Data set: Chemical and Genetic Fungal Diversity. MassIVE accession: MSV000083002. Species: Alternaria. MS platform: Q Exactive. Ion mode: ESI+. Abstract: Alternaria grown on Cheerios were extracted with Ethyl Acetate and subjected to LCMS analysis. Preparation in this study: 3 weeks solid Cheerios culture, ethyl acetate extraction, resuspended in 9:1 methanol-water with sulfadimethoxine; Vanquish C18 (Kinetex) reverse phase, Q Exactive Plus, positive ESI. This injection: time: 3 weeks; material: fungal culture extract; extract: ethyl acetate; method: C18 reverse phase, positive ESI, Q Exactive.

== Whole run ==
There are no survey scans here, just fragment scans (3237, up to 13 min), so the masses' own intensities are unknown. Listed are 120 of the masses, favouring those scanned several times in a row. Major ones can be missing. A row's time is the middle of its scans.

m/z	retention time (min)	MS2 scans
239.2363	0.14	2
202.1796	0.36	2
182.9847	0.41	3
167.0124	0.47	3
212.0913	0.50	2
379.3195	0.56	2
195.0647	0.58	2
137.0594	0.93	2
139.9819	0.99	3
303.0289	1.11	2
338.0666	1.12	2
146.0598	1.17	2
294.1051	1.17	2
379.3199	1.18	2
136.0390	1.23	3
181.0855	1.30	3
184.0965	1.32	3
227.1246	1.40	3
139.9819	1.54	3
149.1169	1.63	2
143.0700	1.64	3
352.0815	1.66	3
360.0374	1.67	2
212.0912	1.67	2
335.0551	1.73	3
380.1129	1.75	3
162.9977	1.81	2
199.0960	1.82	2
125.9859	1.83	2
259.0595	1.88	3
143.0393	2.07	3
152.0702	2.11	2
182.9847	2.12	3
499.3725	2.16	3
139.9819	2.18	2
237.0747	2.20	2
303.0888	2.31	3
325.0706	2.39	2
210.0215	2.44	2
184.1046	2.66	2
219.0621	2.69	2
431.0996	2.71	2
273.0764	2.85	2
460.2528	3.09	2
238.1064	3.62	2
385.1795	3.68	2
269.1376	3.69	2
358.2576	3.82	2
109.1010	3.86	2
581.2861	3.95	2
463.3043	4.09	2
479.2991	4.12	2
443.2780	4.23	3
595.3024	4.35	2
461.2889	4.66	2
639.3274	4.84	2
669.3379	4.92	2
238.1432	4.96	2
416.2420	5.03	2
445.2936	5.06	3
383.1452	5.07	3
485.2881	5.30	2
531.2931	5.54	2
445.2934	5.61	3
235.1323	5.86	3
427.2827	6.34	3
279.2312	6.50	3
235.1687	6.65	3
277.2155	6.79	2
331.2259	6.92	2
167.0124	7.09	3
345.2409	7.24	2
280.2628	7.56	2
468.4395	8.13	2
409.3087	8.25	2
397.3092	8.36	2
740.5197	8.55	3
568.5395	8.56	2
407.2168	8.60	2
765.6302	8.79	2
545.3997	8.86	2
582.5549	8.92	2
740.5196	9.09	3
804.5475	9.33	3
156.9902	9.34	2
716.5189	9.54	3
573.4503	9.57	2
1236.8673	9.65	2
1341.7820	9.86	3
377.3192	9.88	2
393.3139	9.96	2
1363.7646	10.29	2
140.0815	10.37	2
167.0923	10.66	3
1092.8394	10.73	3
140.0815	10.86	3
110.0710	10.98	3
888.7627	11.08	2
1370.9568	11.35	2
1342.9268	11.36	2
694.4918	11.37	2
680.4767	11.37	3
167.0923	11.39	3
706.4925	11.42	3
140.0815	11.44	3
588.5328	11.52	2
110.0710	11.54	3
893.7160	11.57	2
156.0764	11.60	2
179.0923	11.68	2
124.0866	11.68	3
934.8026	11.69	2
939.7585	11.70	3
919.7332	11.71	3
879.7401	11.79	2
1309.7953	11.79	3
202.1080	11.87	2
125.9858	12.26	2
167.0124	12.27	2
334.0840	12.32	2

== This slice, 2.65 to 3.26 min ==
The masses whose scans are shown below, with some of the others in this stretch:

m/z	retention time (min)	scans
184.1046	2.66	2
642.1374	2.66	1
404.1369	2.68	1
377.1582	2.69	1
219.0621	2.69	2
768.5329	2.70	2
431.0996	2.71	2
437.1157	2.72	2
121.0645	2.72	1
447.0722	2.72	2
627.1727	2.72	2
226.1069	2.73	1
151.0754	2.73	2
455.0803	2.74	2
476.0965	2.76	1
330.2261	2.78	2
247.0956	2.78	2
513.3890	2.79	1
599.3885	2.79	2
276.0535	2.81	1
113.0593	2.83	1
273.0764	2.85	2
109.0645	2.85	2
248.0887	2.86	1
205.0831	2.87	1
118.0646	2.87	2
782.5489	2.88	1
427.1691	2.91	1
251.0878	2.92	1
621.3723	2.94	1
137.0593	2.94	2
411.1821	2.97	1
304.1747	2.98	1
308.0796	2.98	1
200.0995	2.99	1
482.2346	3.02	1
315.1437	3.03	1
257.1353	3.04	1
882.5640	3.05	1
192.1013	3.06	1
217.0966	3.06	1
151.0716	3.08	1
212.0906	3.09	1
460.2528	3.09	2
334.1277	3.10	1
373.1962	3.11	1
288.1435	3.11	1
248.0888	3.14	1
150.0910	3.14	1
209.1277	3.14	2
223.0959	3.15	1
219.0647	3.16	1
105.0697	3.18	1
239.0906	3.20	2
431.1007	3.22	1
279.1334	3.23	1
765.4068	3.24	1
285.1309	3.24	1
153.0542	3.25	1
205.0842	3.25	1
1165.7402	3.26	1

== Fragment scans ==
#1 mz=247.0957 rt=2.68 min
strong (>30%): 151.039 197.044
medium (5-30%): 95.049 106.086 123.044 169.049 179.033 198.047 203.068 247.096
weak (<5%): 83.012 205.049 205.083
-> C14H15O4+; most likely C14H14O4 as [M+H]+. No structure assigned. Much of the strong signal is not assigned to this ion.

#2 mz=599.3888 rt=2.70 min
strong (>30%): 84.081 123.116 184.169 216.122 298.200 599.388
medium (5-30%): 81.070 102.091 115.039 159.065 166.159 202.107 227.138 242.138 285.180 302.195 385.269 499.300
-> Tentative composition C31H55N2O9+. (p = 0.67)

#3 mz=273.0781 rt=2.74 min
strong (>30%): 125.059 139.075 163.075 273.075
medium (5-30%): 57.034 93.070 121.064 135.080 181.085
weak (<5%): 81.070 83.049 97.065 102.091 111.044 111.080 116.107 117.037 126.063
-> Formula candidates: C12H17O5S+ 0.54; C14H14N2O2P+ 0.45. Top candidate: [M+H]+ of C12H16O5S. If C12H17O5S+: peaks explained: 139.075 C8H11O2+, 125.059 C7H9O2+. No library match.

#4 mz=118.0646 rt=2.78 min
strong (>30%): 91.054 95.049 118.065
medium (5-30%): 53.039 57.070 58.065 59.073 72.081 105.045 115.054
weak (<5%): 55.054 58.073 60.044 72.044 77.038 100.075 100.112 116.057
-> Neutral losses: HCN to 91.054. Tentative composition C8H8N+. This scan alone may not settle the call.

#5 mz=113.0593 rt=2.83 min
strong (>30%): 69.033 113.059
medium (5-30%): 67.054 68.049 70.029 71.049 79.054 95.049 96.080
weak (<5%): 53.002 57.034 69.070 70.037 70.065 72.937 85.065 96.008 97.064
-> Neutral losses: H2O to 95.049, CH2O2 to 67.054. Tentatively (Hydroxyethyl)methacrylate, C=C(C)C(=O)OCCO (C6H10O3, [M+H-H2O]+). (p = 0.66).
Possible structures for C6H10O3 [M+H-H2O]+ (probability):
- (Hydroxyethyl)methacrylate, C=C(C)C(=O)OCCO, p=0.66
- not listed, p=0.34

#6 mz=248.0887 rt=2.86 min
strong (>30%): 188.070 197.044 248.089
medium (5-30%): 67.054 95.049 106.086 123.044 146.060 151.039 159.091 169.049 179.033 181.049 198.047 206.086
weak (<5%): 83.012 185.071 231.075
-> C11H15NNaO4+; most likely C11H15NO4 as [M+Na]+. No structure assigned. (p = 0.75)

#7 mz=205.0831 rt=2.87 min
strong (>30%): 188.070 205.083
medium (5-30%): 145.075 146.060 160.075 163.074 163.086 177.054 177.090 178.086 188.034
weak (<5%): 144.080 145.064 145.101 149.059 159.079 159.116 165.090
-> Tentative composition C10H14NaO3+. This scan alone may not settle the call.

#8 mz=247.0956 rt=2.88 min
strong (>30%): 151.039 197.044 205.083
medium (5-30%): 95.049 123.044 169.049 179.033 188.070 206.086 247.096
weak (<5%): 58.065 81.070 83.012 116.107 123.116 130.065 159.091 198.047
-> The ion is C14H15O4+. Possibly formed in the source. Much of the strong signal is not assigned to this ion.

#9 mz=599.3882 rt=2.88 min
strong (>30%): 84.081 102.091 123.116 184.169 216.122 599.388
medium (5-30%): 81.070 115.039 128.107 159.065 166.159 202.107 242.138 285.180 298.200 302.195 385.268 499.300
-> Low-mass fragments fit 159.065 C7H11O4+, 123.116 C9H15+, 102.091 C5H12NO+, 84.081 C5H10N+, 81.070 C6H9+. Possible markers: 84.081 (lysine or pipecolate immonium). Formula candidates: C31H55N2O9+ 0.66. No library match.

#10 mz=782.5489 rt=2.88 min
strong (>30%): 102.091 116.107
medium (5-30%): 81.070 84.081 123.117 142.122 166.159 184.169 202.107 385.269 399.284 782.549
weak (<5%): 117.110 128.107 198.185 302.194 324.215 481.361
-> Low-mass fragments fit 123.117 C9H15+, 116.107 C6H14NO+, 102.091 C5H12NO+, 84.081 C5H10N+, 81.070 C6H9+. Possible markers: 84.081 (lysine or pipecolate immonium). No formula scored well. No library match.

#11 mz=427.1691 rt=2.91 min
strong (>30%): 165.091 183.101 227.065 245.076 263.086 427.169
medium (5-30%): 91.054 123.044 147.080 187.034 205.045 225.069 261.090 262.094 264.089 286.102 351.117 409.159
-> Neutral losses: H2O to 409.159. Low-mass fragments fit 123.044 C7H7O2+, 91.054 C7H7+. Formula candidates: C19H27N2O9+ 0.51. Top candidate: [M+H]+ of C19H26N2O9. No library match.

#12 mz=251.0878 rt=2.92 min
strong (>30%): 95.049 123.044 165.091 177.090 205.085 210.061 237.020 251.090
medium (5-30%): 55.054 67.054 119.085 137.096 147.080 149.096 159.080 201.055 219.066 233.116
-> The ion is C11H16NaO5+. Another ion of the same compound would help confirm this. (p = 0.96)

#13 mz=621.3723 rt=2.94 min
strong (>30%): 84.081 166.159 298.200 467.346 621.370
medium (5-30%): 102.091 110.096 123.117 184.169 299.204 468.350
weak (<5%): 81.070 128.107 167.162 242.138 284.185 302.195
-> Low-mass fragments fit 166.159 C11H20N+, 123.117 C9H15+, 110.096 C7H12N+, 102.091 C5H12NO+, 84.081 C5H10N+. Possible markers: 84.081 (lysine or pipecolate immonium). No formula scored well. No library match.

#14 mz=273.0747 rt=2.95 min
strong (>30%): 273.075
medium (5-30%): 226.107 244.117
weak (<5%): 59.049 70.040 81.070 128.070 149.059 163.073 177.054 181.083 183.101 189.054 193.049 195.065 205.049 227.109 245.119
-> Tentative composition C15H13O5+. This scan alone may not settle the call.

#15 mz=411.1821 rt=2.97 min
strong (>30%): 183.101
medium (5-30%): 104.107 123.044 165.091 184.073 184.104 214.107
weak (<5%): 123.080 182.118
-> Low-mass fragments fit 123.044 C7H7O2+, 104.107 C5H14NO+. No formula scored well. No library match.

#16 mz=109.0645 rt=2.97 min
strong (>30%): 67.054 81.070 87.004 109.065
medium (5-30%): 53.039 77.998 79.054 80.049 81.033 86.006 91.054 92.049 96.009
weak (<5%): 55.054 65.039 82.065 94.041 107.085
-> Neutral losses: CO to 81.070, C2H4 to 81.033, CH2O to 79.054, C2H2O to 67.054. Assigned product ions: 81.070 C6H9+, 79.054 C6H7+, 67.054 C5H7+, 53.039 C4H5+. The ion is C7H9O+. (p = 1.00)

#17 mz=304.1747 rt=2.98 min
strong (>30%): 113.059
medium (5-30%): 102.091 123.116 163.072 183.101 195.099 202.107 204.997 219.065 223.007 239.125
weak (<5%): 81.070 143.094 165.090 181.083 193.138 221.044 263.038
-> Tentatively C=C(C)C(=O)OCCOCCOCCOC(=O)C(=C)C (C14H22O6, [M+NH4]+). (p = 0.55).
Possible structures for C14H22O6 [M+NH4]+ (probability):
- C=C(C)C(=O)OCCOCCOCCOC(=O)C(=C)C, p=0.55
- C=C(C)C(=O)OCCOC(C)OCCOC(=O)C(=C)C, p=0.03
- not listed, p=0.42

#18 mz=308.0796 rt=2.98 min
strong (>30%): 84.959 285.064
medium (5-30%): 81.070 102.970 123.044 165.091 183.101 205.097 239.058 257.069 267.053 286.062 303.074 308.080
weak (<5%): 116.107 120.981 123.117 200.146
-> Low-mass fragments fit 165.091 C10H13O2+, 123.044 C7H7O2+, 81.070 C6H9+. No formula scored well. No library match.

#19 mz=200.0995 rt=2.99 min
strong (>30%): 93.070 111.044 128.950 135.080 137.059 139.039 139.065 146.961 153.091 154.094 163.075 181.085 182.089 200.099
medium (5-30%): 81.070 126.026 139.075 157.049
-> Neutral losses: H2O to 182.089, CH2O2 to 154.094. C10H15O4+; most likely C10H14O4 as [M+H]+. No structure assigned. The selected precursor is its M+1 isotope peak. (p = 0.86)

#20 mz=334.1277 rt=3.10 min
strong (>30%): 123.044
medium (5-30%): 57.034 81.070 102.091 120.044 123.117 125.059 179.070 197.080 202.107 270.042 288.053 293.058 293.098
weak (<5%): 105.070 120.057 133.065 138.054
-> Tentative composition C17H20NO6+. (p = 0.85)

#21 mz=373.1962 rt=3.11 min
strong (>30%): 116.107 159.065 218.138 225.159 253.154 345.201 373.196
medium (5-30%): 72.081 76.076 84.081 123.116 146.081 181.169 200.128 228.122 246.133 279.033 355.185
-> C17H29N2O7+; most likely C17H28N2O7 as [M+H]+. No structure assigned. (p = 0.81)

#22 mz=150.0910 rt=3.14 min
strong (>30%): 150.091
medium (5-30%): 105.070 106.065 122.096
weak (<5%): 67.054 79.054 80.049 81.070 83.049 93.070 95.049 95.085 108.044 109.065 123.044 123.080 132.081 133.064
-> Fragments: 122.096 C8H12N+, 106.065 C7H8N+, 105.070 C8H9+, 80.049 C5H6N+. The ion is C9H12NO+. (p = 1.00)

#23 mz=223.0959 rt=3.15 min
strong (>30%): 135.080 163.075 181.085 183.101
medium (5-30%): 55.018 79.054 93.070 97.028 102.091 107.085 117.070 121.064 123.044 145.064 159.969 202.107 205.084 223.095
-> Fragments: 181.085 C10H13O3+, 163.075 C10H11O2+, 135.080 C9H11O+, 117.070 C9H9+. The ion is C12H15O4+. (p = 1.00)

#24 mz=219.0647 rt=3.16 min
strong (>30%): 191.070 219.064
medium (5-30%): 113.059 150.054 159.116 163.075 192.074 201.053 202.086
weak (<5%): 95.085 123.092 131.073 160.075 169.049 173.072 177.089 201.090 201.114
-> The ion is C12H11O4+. (p = 0.93)

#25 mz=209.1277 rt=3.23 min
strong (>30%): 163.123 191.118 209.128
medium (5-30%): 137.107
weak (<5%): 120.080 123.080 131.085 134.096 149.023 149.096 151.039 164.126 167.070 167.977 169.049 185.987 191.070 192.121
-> The ion is C11H17N2O2+. (p = 0.98)

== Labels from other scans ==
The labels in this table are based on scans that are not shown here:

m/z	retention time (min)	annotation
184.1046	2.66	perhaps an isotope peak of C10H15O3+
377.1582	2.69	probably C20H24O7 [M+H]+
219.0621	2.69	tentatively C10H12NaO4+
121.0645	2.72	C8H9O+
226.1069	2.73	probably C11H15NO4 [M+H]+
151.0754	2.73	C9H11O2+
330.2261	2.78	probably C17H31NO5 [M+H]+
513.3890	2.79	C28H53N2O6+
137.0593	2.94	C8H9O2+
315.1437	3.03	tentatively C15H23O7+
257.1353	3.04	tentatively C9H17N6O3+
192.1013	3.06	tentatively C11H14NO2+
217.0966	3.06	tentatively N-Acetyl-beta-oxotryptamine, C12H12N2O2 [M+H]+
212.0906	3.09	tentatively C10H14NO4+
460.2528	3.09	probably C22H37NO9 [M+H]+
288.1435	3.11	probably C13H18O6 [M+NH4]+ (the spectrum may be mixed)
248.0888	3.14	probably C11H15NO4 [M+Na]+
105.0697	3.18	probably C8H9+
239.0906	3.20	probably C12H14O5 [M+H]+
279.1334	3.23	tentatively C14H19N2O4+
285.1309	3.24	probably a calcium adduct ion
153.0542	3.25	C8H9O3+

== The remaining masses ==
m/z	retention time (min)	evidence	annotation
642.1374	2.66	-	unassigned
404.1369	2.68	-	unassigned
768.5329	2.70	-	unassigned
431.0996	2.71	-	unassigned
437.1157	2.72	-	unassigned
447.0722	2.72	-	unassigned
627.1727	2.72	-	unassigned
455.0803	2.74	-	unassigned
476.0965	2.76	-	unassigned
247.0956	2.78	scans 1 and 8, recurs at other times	probably C14H14O4 [M+H]+ (the spectrum may be mixed) (perhaps background, or a peak's tail)
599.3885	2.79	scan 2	tentatively C31H55N2O9+
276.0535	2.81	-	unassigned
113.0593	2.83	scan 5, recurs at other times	tentatively (Hydroxyethyl)methacrylate, C6H10O3 [M+H-H2O]+, usually a lab contaminant (perhaps background, or a peak's tail)
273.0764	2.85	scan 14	tentatively C15H13O5+
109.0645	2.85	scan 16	C7H9O+
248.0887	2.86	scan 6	probably C11H15NO4 [M+Na]+
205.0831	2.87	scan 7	tentatively C10H14NaO3+
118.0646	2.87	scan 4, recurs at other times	tentatively C8H8N+ (perhaps background, or a peak's tail)
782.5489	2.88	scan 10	unassigned
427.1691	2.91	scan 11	unassigned
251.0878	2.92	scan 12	probably C11H16NaO5+
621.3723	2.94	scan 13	unassigned
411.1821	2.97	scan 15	unassigned
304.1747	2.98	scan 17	tentatively C=C(C)C(=O)OCCOCCOCCOC(=O)C(=C)C, C14H22O6 [M+NH4]+, usually a lab contaminant
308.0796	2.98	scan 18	unassigned
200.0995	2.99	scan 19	perhaps an isotope peak of C10H15O4+
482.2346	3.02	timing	probably [M+Na]+ of the molecule that gives 460.2528 (C22H37NO9)
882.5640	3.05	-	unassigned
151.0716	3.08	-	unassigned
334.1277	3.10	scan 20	tentatively C17H20NO6+
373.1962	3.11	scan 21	probably C17H28N2O7 [M+H]+
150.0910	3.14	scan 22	C9H12NO+
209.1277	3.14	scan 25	C11H17N2O2+
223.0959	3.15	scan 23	C12H15O4+
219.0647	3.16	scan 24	C12H11O4+
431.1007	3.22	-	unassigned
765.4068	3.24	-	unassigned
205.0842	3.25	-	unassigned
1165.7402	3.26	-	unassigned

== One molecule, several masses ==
- At 3.09 min, 2 masses probably come from one molecule, C22H37NO9: 460.2528 [M+H]+ and 482.2346 [M+Na]+.